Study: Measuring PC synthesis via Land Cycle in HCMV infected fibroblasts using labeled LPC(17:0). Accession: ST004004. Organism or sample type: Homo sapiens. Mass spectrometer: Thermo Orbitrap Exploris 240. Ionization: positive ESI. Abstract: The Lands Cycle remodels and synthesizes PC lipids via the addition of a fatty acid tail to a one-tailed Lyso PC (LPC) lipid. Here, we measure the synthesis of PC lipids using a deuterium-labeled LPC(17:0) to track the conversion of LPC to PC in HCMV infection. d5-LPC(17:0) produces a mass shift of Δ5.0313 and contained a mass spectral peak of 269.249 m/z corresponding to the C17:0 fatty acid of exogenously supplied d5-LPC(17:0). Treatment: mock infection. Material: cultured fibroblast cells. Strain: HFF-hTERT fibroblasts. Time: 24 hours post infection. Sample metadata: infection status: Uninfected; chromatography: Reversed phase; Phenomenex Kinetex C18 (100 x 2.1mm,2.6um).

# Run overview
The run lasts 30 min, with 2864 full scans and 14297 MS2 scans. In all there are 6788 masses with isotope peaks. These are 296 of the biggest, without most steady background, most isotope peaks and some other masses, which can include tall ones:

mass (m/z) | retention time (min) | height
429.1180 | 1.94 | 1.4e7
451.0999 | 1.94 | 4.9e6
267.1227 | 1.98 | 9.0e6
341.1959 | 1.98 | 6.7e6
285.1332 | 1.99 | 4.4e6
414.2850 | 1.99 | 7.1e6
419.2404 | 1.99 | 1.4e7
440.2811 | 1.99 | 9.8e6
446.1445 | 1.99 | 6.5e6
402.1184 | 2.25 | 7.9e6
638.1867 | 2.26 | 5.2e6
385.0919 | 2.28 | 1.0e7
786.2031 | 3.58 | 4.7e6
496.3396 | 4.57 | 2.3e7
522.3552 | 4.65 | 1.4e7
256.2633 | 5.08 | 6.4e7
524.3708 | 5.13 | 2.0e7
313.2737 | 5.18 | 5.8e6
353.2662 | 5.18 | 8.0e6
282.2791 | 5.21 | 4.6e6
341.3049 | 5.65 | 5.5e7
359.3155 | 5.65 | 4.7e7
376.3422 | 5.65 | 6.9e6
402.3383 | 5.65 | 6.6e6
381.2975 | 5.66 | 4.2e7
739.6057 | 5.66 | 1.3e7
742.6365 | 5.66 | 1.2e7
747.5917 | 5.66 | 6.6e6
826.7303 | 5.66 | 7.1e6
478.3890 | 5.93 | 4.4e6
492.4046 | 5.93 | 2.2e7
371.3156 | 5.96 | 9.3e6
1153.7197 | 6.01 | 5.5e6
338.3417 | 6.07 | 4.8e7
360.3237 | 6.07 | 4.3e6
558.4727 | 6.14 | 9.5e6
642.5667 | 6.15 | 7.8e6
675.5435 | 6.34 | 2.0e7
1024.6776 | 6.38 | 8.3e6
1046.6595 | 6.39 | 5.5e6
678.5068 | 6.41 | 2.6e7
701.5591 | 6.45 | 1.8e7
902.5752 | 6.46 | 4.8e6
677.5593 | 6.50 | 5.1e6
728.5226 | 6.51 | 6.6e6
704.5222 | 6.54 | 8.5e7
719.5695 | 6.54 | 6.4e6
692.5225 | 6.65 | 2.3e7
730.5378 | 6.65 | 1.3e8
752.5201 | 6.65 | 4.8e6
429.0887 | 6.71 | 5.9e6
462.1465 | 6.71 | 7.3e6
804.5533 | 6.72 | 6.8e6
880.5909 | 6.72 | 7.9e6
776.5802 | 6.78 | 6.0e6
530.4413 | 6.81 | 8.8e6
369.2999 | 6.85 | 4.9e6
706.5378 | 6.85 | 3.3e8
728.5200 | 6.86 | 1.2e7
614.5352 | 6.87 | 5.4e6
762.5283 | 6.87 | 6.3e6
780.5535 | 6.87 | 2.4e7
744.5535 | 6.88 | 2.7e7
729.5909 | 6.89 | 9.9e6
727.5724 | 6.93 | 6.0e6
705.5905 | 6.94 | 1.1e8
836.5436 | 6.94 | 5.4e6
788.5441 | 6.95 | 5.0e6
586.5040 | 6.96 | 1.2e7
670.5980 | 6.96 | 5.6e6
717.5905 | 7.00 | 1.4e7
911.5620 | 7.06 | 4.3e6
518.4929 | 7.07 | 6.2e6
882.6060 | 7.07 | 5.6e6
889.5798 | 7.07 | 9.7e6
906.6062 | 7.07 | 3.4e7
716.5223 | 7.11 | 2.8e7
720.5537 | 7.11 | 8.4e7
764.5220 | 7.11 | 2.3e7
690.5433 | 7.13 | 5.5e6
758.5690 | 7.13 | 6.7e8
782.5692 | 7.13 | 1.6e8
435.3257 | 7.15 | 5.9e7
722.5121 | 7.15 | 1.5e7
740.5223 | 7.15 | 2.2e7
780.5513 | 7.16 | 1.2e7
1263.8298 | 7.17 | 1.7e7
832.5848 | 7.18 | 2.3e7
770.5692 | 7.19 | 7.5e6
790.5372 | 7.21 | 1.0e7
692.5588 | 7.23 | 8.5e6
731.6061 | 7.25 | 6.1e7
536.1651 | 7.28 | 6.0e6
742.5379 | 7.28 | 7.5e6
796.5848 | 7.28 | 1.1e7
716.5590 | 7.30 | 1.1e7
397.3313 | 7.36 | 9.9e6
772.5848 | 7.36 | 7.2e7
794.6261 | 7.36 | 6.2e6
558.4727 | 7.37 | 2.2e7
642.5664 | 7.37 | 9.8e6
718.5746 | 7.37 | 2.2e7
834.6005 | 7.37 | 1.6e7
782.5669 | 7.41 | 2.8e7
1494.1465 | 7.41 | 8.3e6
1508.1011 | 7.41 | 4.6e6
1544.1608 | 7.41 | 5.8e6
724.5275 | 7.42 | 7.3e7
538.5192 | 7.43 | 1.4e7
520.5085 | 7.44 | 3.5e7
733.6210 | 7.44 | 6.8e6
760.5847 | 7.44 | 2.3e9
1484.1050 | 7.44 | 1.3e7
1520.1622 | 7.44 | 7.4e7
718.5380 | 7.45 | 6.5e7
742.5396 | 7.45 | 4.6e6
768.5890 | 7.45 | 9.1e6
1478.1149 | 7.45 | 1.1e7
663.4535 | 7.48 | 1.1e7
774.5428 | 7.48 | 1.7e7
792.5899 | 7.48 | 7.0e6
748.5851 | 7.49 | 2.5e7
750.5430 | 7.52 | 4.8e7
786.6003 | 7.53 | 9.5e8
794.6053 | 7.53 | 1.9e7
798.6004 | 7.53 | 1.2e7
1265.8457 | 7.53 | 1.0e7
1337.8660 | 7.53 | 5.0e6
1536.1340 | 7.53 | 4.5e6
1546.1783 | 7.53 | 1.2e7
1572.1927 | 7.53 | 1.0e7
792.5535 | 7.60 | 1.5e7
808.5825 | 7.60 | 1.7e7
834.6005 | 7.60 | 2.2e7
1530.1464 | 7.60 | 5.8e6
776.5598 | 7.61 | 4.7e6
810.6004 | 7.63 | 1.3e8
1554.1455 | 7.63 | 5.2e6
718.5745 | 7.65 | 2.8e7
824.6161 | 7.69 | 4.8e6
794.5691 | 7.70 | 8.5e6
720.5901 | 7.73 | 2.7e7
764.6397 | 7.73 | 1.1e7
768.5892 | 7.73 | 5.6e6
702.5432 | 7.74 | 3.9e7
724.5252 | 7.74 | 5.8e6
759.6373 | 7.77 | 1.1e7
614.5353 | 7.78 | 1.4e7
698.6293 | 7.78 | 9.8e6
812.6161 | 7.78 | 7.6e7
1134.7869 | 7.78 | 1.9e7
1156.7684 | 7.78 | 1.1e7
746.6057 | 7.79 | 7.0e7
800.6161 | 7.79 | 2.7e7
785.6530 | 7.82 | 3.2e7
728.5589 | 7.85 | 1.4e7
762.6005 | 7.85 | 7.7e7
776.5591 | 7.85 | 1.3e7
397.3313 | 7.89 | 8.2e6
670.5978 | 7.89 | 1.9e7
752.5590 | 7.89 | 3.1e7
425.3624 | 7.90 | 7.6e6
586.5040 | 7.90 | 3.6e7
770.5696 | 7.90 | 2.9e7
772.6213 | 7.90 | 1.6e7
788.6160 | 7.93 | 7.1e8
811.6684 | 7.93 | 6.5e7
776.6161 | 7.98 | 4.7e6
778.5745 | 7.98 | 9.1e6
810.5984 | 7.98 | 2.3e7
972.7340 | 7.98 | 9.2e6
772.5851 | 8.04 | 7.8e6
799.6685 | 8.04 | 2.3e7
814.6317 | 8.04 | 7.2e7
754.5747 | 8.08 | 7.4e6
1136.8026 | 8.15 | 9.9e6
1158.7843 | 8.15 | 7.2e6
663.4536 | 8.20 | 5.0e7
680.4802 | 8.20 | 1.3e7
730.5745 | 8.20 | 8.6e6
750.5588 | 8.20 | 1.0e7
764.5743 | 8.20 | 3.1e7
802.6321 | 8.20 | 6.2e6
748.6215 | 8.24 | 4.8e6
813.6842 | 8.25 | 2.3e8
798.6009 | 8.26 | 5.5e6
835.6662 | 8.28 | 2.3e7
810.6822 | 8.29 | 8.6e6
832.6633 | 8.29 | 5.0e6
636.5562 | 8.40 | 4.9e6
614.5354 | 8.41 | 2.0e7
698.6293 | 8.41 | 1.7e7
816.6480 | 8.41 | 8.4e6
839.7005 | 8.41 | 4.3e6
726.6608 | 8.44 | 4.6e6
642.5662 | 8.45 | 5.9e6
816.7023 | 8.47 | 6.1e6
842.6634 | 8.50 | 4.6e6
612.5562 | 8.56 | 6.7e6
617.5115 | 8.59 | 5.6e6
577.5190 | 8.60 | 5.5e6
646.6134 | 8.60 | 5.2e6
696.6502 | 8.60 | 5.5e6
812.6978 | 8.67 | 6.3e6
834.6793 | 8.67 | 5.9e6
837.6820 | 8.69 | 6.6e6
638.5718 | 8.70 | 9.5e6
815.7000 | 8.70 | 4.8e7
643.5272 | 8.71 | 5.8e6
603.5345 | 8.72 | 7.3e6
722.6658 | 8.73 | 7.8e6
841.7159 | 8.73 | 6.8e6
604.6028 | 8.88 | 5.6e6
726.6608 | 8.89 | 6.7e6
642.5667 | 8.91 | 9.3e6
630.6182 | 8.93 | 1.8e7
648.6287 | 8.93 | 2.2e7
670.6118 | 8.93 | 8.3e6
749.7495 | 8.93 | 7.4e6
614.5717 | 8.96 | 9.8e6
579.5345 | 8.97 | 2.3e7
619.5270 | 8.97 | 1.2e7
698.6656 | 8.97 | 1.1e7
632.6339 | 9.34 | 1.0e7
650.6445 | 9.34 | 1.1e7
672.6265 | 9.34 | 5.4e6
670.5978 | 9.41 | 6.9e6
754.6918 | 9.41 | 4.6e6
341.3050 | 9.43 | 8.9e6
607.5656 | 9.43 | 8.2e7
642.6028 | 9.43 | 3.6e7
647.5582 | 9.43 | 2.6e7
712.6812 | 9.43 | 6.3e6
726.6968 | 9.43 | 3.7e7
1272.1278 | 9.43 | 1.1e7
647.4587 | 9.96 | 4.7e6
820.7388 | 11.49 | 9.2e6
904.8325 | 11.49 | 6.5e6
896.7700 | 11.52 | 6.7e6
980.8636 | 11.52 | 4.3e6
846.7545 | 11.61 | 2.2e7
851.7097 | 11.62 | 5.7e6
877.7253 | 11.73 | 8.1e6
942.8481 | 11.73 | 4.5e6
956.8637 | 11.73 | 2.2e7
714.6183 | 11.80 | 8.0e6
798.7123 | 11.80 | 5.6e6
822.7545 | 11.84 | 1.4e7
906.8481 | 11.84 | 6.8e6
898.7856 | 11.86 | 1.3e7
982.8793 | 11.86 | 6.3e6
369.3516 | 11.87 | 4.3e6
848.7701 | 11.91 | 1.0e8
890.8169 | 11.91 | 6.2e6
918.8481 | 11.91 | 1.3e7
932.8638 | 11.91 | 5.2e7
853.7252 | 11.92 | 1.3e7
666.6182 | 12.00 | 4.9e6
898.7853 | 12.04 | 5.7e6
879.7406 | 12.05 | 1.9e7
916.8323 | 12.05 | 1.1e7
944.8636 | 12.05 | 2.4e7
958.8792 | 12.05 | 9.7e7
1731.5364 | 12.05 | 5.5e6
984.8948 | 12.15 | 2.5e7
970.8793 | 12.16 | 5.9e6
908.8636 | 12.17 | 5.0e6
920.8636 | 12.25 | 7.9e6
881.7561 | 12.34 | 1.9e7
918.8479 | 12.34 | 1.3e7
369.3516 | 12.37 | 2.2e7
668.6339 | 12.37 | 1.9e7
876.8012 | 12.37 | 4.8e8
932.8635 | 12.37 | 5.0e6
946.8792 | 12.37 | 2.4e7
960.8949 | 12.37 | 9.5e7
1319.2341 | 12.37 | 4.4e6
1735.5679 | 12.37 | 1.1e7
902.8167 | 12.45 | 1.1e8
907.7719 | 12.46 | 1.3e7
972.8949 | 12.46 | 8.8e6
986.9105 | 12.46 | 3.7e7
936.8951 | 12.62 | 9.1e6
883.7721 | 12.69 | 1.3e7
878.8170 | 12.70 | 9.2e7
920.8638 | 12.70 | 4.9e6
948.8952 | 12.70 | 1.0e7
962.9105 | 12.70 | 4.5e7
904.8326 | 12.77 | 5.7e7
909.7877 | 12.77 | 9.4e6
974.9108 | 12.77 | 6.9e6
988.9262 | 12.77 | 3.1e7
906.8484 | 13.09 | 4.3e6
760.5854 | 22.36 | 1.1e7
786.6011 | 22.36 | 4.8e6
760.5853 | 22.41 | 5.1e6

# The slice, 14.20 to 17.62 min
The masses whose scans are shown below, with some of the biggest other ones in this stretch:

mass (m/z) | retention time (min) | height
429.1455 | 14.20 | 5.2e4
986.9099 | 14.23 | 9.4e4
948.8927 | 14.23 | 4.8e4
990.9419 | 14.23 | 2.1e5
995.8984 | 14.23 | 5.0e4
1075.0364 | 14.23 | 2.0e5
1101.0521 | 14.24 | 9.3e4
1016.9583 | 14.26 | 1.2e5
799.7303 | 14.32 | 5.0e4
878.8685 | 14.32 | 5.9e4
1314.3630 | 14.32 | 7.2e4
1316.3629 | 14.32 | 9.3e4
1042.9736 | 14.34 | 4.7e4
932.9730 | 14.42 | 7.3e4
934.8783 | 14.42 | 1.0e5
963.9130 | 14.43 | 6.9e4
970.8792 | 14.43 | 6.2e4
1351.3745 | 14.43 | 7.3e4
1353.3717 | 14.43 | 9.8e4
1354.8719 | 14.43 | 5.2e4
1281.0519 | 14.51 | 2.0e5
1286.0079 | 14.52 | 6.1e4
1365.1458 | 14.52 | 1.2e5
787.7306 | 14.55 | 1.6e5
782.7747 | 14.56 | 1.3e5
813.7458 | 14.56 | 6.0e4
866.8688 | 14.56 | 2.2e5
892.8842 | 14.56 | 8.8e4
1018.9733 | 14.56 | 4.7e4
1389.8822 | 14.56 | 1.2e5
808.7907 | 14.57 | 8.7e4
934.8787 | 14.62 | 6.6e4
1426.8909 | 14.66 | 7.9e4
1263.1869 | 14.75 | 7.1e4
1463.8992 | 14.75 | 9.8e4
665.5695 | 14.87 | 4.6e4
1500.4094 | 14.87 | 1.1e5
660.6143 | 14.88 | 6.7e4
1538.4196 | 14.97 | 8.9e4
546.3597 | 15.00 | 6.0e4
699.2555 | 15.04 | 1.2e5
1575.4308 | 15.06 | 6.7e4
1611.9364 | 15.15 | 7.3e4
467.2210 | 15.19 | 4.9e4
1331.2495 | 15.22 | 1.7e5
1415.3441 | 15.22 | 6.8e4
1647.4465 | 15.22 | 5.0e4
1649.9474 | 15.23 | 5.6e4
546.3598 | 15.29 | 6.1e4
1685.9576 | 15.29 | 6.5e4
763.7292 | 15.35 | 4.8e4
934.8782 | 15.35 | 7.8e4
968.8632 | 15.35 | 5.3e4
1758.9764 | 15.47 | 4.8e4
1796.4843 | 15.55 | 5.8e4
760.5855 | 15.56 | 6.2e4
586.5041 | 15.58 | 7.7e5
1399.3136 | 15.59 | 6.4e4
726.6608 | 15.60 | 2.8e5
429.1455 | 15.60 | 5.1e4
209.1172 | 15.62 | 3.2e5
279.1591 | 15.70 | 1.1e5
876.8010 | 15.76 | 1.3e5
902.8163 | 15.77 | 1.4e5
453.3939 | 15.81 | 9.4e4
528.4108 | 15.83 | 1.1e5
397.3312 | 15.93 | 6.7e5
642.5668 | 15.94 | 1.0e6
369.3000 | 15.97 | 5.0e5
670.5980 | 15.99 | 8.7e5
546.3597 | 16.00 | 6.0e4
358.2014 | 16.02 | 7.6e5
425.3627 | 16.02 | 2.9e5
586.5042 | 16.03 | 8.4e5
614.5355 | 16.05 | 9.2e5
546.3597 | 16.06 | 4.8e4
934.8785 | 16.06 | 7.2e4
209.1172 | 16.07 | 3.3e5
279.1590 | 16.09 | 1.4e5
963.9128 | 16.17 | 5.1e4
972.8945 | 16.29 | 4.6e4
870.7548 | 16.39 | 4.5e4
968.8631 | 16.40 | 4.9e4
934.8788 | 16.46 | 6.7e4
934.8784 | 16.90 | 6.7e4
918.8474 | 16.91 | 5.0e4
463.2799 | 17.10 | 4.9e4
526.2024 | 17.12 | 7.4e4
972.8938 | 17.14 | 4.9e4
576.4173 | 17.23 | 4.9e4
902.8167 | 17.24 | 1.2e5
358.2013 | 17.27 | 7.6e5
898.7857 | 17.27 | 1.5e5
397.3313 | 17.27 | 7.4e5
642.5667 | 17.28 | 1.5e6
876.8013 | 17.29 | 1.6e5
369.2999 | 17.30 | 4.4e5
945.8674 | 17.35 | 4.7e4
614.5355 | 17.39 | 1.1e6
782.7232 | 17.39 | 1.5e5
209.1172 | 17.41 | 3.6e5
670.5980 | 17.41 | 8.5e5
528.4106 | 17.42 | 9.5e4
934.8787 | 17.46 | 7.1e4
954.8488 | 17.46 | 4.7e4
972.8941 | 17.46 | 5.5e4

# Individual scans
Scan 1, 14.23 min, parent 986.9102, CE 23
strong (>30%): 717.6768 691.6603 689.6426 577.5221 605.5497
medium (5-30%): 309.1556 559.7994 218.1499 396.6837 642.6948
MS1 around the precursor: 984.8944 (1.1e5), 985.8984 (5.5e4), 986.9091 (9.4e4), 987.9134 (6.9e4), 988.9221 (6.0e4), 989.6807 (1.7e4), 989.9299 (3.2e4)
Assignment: Tentative composition C63H120NO6+.

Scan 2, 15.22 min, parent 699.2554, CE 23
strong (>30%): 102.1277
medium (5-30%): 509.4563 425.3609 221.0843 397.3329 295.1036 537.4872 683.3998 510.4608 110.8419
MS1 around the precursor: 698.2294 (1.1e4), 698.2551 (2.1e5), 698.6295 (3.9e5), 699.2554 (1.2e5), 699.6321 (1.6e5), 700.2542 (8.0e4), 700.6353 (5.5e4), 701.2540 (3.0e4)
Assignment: No confident match or formula. The spectrum may be mixed.

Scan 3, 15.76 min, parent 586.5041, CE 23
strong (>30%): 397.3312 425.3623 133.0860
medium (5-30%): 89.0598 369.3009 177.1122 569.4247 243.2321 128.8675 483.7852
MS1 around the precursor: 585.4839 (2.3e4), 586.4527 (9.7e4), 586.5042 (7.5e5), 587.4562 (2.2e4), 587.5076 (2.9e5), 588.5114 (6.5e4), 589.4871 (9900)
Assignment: Tentative composition C34H68NO6+.

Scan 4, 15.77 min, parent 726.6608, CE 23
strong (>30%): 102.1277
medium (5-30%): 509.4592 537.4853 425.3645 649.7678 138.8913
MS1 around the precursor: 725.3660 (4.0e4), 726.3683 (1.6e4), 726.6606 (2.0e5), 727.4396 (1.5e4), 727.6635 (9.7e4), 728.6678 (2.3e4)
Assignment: Composition C44H88NO6+; not identified further.

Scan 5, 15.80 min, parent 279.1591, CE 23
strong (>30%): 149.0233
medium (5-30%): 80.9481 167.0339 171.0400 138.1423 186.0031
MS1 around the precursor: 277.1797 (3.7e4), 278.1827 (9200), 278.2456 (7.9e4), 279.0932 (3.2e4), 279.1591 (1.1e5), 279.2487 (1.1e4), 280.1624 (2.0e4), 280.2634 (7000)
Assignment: C16H23O4+; most likely C16H22O4 as [M+H]+. No structure assigned.

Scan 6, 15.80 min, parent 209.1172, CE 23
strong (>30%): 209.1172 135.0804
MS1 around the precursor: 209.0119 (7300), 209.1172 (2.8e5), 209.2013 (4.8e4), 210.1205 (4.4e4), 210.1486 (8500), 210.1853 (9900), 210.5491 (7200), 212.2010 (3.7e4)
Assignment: Composition C12H17O3+; not identified further.

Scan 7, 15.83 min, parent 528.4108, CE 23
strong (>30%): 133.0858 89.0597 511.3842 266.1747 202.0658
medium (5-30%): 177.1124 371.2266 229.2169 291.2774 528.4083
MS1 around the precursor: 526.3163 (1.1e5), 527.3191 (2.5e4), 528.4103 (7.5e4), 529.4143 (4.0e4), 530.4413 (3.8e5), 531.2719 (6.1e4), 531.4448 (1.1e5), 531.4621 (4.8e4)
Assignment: Composition C26H58NO9+; not identified further. Likely class: Organooxygen compounds.

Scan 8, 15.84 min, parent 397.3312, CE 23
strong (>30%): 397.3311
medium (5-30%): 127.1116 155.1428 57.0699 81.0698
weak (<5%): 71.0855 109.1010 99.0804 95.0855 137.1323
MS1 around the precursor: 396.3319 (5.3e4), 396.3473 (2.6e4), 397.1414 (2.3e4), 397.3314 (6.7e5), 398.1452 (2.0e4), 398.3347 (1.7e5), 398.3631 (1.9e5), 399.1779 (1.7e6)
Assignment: Composition C24H45O4+; not identified further. Possibly formed in the source.

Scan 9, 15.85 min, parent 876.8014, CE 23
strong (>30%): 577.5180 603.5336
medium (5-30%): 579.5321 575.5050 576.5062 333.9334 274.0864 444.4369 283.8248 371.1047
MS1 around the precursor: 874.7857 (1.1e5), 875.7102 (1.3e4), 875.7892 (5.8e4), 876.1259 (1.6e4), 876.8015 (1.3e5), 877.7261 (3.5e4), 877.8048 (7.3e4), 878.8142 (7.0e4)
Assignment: Assigned ions: 603.5336 C39H71O4+, 577.5180 C37H69O4+. [M+NH4]+ of TG 52:2, C55H102O6 (rule-based lipid annotation).

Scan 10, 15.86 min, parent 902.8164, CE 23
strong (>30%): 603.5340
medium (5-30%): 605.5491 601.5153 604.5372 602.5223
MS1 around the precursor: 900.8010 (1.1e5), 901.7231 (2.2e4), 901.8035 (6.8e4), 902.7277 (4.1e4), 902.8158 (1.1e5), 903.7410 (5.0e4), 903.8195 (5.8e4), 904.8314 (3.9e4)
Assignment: triacylglycerol; TG 54:3; C57H104O6; [M+NH4]+.

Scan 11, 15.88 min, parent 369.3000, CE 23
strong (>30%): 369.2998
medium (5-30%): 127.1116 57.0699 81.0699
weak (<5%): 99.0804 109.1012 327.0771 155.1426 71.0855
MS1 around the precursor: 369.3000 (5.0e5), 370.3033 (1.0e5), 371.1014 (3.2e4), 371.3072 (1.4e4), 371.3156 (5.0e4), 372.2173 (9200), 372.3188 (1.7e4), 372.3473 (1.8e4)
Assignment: Composition C22H41O4+; not identified further. Likely class: Fatty Acyls. Possibly formed in the source.

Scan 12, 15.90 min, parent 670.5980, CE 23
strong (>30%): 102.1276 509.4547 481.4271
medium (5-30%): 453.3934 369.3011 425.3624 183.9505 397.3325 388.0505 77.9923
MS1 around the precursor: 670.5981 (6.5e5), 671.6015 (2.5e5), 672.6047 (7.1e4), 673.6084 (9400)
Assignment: Assigned ions: 453.3934 C28H53O4+, 425.3624 C26H49O4+. Composition C40H80NO6+; not identified further.

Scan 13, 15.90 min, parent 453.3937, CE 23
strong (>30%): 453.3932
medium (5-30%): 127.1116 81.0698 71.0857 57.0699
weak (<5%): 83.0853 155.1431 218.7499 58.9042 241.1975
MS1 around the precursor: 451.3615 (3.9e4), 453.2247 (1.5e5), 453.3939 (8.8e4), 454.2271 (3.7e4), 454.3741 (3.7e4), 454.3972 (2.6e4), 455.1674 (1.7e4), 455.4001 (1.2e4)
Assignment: Fragment formulas: 127.1116 C8H15O+, 81.0698 C6H9+, 71.0857 C5H11+, 57.0699 C4H9+. Composition C28H53O4+; not identified further.
Candidates for C28H52O4 [M+H]+, with the chance of each: bis(8-methylnonyl) cyclohexane-1,2-dicarboxylate, CC(C)CCCCCCCOC(=O)C1CCCCC1C(=O)OCCCCCCCC(C)C, p=35%; not listed, p=65%

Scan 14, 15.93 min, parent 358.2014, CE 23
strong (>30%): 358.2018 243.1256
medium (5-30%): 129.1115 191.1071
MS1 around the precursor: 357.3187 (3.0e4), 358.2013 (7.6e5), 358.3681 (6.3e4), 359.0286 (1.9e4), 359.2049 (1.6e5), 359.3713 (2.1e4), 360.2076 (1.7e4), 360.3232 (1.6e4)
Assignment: Composition C21H28NO4+; not identified further.

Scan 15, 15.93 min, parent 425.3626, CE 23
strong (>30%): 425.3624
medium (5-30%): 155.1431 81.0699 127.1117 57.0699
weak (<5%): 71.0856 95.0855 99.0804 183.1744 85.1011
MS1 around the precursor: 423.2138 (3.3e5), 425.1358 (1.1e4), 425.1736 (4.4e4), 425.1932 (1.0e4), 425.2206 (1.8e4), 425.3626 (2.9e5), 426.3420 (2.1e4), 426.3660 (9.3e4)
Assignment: Composition C26H49O4+; not identified further. Possibly formed in the source.

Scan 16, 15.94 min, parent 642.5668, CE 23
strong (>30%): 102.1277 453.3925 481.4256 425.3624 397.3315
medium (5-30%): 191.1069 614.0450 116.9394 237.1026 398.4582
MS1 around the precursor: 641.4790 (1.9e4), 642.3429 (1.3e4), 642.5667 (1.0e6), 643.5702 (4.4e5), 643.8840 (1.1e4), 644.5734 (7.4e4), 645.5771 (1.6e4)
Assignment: Fragments: 481.4256 C30H57O4+, 453.3925 C28H53O4+, 425.3624 C26H49O4+, 397.3315 C24H45O4+. Composition C38H76NO6+; not identified further. Likely class: Glycerolipids.

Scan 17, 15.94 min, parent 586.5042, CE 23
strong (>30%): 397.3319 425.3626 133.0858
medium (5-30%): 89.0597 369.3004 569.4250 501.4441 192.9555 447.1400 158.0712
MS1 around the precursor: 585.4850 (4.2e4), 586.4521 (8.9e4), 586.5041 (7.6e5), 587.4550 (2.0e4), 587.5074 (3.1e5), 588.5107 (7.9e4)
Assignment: Assigned product ions: 425.3626 C26H49O4+, 397.3319 C24H45O4+, 369.3004 C22H41O4+. Tentative composition C34H68NO6+.

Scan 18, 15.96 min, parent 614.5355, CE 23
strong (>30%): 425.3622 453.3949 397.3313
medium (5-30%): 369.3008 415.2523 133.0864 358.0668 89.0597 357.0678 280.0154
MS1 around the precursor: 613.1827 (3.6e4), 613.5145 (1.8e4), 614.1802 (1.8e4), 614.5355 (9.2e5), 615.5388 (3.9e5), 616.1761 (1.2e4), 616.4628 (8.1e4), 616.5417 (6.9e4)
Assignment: Fragments: 453.3949 C28H53O4+, 425.3622 C26H49O4+, 397.3313 C24H45O4+. C36H72NO6+; most likely C36H68O6 as [M+NH4]+. No structure assigned. Likely class: Glycerolipids.

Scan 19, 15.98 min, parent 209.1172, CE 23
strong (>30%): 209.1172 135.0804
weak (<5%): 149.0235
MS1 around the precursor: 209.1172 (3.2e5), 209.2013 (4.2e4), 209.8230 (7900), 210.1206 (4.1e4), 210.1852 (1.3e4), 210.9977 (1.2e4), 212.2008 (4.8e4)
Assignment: Composition C12H17O3+; not identified further.

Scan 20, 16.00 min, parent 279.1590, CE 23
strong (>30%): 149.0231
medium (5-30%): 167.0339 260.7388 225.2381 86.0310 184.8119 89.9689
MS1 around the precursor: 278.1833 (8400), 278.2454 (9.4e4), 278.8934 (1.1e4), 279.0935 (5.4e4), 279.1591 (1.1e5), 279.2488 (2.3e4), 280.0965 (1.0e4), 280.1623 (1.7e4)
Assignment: C16H23O4+; most likely C16H22O4 as [M+H]+. No structure assigned. Likely class: Benzene and substituted derivatives.
Candidates for C16H22O4 [M+H]+, with the chance of each: Diisobutyl phthalate, CC(C)COC(=O)c1ccccc1C(=O)OCC(C)C, p=19%; Octyl hydrogen phthalate, CCCCCCCCOC(=O)c1ccccc1C(=O)O, p=4%; Dibutyl phthalate, CCCCOC(=O)c1ccccc1C(=O)OCCCC, p=4%; not listed, p=73%

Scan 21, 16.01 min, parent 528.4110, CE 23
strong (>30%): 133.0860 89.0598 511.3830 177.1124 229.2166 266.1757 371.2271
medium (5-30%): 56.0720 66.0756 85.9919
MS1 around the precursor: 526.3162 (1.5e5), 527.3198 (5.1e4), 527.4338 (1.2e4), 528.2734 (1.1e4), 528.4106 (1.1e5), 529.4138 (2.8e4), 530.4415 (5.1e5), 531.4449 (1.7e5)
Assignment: Composition C26H58NO9+; not identified further. Likely class: Organooxygen compounds.

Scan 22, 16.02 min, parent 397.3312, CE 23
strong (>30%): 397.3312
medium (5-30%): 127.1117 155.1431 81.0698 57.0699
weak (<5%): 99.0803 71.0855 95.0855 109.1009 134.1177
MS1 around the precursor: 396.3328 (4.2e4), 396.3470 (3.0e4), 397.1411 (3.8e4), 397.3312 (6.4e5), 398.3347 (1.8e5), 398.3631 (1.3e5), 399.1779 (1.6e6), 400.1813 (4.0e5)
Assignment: Assigned product ions: 155.1431 C10H19O+, 127.1117 C8H15O+, 81.0698 C6H9+, 57.0699 C4H9+. Composition C24H45O4+; not identified further. Likely class: Fatty Acyls. Possibly formed in the source.

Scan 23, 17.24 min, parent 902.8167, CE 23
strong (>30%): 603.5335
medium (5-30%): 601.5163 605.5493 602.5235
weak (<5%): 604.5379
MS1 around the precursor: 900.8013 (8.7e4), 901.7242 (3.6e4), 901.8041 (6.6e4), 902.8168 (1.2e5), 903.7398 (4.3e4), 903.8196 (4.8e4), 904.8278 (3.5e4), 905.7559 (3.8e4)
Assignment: Assigned product ions: 605.5493 C39H73O4+, 603.5335 C39H71O4+. Level 3: TG 54:3 | C57H104O6 | [M+NH4]+.

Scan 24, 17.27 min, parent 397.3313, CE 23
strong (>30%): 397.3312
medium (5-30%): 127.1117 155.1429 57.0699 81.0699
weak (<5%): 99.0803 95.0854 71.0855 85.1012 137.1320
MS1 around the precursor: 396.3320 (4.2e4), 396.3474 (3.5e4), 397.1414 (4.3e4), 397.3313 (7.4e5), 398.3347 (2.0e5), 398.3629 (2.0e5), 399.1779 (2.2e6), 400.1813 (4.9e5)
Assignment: Fragments: 155.1429 C10H19O+, 127.1117 C8H15O+, 81.0699 C6H9+, 57.0699 C4H9+. Composition C24H45O4+; not identified further. Likely class: Fatty Acyls.

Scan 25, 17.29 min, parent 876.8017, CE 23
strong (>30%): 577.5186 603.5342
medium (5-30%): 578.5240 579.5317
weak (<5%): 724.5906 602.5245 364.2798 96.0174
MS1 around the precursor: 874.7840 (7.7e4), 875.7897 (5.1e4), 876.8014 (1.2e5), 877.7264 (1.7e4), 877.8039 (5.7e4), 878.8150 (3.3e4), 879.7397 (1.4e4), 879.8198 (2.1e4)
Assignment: Assigned product ions: 603.5342 C39H71O4+, 577.5186 C37H69O4+. Lipid: TG 52:2 (C55H102O6, [M+NH4]+).

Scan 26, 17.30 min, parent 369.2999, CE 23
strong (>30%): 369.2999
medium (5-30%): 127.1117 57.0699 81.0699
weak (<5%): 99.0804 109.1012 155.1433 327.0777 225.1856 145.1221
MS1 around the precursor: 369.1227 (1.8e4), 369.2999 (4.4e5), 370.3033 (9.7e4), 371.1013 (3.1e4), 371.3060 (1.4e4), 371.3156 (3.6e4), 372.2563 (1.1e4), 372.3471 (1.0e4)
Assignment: Peaks explained: 155.1433 C10H19O+, 127.1117 C8H15O+, 109.1012 C8H13+, 99.0804 C6H11O+, 81.0699 C6H9+, 57.0699 C4H9+. Composition C22H41O4+; not identified further. Likely class: Fatty Acyls.

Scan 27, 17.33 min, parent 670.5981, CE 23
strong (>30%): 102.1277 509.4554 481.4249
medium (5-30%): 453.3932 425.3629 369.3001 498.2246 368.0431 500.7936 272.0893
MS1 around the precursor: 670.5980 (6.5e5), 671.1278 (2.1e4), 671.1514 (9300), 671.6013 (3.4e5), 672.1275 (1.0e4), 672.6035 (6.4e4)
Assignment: Assigned ions: 509.4554 C32H61O4+, 481.4249 C30H57O4+, 453.3932 C28H53O4+. Composition C40H80NO6+; not identified further. Likely class: Glycerolipids.

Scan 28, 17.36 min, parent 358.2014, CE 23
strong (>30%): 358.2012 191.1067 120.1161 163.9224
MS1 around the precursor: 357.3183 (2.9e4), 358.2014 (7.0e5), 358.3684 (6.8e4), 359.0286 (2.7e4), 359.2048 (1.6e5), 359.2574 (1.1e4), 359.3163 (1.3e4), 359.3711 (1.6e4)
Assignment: Composition C21H28NO4+; not identified further.

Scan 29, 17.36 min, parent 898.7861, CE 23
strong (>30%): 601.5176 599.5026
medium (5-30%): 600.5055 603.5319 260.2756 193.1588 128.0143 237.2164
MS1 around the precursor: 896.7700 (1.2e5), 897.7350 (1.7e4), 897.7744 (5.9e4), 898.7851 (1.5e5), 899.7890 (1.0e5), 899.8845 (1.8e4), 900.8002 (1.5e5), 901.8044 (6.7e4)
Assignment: Fragment formulas: 601.5176 C39H69O4+, 599.5026 C39H67O4+, 193.1588 C13H21O+. Lipid: TG 54:5 (C57H100O6, [M+NH4]+).

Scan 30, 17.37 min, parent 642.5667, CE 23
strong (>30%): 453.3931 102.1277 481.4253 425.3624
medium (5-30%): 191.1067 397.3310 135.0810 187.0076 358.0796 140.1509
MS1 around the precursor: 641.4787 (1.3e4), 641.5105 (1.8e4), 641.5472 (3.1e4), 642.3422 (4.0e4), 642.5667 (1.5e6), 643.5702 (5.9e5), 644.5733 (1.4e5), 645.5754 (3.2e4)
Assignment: Composition C38H76NO6+; not identified further. Likely class: Glycerolipids.

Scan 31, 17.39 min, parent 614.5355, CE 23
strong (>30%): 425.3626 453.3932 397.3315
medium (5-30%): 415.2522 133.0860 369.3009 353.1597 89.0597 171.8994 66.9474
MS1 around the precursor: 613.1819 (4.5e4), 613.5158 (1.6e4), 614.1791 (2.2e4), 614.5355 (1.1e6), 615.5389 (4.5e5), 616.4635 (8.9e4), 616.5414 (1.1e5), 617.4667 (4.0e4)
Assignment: Assigned ions: 453.3932 C28H53O4+, 425.3626 C26H49O4+, 397.3315 C24H45O4+. C36H72NO6+; most likely C36H68O6 as [M+NH4]+. No structure assigned.

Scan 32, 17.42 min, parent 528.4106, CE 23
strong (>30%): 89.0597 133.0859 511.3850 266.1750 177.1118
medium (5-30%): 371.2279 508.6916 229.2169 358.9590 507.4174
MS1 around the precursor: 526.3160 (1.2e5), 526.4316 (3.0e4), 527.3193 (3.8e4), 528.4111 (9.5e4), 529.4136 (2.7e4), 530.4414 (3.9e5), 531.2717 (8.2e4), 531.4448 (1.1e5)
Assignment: Composition C26H58NO9+; not identified further. Likely class: Organooxygen compounds.

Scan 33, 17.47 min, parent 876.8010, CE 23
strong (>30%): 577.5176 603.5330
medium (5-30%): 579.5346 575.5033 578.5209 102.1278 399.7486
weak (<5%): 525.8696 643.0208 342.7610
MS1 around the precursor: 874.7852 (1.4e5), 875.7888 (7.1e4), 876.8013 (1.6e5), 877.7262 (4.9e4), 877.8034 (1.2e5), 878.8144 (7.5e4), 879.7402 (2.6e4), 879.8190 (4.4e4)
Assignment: Peaks explained: 603.5330 C39H71O4+, 579.5346 C37H71O4+, 577.5176 C37H69O4+, 575.5033 C37H67O4+. triacylglycerol; TG 52:2; C55H102O6; [M+NH4]+. Sum composition; the individual chains are not resolved.

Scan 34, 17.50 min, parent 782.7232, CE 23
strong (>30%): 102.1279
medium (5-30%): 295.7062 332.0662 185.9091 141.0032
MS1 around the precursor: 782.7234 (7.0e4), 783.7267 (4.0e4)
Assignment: Composition C48H96NO6+; not identified further.

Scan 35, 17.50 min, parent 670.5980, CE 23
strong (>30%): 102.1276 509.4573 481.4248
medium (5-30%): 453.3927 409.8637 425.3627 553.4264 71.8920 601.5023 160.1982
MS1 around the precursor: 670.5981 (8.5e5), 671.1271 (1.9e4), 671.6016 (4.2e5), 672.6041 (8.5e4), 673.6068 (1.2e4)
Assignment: Composition C40H80NO6+; not identified further. Likely class: Glycerolipids.

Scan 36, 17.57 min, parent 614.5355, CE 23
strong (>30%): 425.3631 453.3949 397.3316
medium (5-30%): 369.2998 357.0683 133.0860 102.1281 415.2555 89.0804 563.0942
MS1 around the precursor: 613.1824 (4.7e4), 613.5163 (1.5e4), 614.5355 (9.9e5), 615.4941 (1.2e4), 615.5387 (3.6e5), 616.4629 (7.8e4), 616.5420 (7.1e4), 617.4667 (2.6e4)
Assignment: C36H72NO6+; most likely C36H68O6 as [M+NH4]+. No structure assigned. Likely class: Glycerolipids.

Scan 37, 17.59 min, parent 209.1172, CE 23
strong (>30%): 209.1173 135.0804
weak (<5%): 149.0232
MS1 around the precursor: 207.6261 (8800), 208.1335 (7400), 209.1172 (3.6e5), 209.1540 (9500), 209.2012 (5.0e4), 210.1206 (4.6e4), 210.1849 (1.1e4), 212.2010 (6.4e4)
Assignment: Composition C12H17O3+; not identified further.

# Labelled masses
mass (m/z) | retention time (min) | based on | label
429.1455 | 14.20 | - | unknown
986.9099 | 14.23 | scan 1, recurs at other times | tentatively C63H120NO6+ (perhaps background, or a peak's tail)
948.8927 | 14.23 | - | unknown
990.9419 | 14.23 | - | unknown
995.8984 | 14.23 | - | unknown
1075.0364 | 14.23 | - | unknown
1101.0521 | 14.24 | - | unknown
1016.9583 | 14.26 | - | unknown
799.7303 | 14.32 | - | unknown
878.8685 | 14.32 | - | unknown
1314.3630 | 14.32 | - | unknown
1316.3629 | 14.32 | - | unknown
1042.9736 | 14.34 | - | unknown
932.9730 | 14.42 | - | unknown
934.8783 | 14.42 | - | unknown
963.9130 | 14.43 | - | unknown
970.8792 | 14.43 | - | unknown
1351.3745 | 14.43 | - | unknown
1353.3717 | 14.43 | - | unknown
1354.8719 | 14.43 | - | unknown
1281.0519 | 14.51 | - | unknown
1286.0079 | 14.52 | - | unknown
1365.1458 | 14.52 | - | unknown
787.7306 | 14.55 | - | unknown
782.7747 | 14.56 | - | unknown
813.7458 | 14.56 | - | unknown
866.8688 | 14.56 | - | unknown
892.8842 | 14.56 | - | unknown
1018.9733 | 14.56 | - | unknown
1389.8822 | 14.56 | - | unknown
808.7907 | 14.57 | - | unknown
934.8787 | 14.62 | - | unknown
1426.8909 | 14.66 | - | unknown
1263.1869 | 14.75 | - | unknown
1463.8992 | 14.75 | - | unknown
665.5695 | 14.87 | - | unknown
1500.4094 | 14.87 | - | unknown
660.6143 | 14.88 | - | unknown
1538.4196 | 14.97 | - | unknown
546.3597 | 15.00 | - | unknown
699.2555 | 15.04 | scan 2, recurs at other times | unknown (perhaps background, or a peak's tail)
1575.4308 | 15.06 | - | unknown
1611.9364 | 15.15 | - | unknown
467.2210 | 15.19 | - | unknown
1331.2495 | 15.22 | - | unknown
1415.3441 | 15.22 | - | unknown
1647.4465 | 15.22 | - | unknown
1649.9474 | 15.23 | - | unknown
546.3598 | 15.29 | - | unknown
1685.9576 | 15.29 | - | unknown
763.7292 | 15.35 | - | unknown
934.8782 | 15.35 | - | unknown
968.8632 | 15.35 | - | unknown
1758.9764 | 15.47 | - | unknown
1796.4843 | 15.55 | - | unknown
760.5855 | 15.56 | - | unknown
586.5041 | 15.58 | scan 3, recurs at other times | tentatively C34H68NO6+ (perhaps background, or a peak's tail)
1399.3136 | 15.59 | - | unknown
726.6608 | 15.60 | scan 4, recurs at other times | C44H88NO6+ (perhaps background, or a peak's tail)
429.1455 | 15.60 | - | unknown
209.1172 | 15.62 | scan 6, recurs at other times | C12H17O3+ (perhaps background, or a peak's tail)
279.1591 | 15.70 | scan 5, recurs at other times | probably C16H22O4 [M+H]+ (perhaps background, or a peak's tail)
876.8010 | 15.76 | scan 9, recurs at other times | TG 52:2, C55H102O6 [M+NH4]+ (perhaps background, or a peak's tail)
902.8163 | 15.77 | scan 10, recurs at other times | TG 54:3, C57H104O6 [M+NH4]+ (perhaps background, or a peak's tail)
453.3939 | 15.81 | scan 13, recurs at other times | C28H53O4+ (perhaps background, or a peak's tail)
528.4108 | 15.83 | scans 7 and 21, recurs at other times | C26H58NO9+ (perhaps background, or a peak's tail)
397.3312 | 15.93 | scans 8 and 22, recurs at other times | C24H45O4+ (perhaps background, or a peak's tail)
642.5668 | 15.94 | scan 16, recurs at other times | C38H76NO6+ (perhaps background, or a peak's tail)
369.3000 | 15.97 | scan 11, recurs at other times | C22H41O4+ (perhaps background, or a peak's tail)
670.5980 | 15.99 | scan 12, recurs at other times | C40H80NO6+ (perhaps background, or a peak's tail)
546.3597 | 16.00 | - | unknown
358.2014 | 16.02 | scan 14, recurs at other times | C21H28NO4+ (perhaps background, or a peak's tail)
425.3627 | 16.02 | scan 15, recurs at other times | C26H49O4+ (perhaps background, or a peak's tail)
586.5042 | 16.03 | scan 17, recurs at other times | tentatively C34H68NO6+ (perhaps background, or a peak's tail)
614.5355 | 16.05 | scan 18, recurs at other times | probably C36H68O6 [M+NH4]+ (perhaps background, or a peak's tail)
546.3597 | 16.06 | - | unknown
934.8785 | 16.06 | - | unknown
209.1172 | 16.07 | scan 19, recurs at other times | C12H17O3+ (perhaps background, or a peak's tail)
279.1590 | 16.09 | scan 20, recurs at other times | probably C16H22O4 [M+H]+ (perhaps background, or a peak's tail)
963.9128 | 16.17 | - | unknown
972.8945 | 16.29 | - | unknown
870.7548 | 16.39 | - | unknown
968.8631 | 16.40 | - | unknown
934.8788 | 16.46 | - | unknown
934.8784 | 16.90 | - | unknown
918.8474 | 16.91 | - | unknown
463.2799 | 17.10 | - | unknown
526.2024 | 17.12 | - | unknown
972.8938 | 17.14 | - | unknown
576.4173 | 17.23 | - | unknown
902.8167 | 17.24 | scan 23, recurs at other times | TG 54:3, C57H104O6 [M+NH4]+ (perhaps background, or a peak's tail)
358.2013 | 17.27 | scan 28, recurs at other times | C21H28NO4+ (perhaps background, or a peak's tail)
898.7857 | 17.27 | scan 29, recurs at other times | TG 54:5, C57H100O6 [M+NH4]+ (perhaps background, or a peak's tail)
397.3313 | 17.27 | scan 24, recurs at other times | C24H45O4+ (perhaps background, or a peak's tail)
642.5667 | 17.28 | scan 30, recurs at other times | C38H76NO6+ (perhaps background, or a peak's tail)
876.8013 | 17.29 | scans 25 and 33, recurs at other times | TG 52:2, C55H102O6 [M+NH4]+ (perhaps background, or a peak's tail)
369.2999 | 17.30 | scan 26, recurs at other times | C22H41O4+ (perhaps background, or a peak's tail)
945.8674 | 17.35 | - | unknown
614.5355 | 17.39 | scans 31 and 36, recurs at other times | probably C36H68O6 [M+NH4]+ (perhaps background, or a peak's tail)
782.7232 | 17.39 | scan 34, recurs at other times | C48H96NO6+ (perhaps background, or a peak's tail)
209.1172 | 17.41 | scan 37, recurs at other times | C12H17O3+ (perhaps background, or a peak's tail)
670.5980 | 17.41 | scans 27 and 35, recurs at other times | C40H80NO6+ (perhaps background, or a peak's tail)
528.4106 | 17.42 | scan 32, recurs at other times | C26H58NO9+ (perhaps background, or a peak's tail)
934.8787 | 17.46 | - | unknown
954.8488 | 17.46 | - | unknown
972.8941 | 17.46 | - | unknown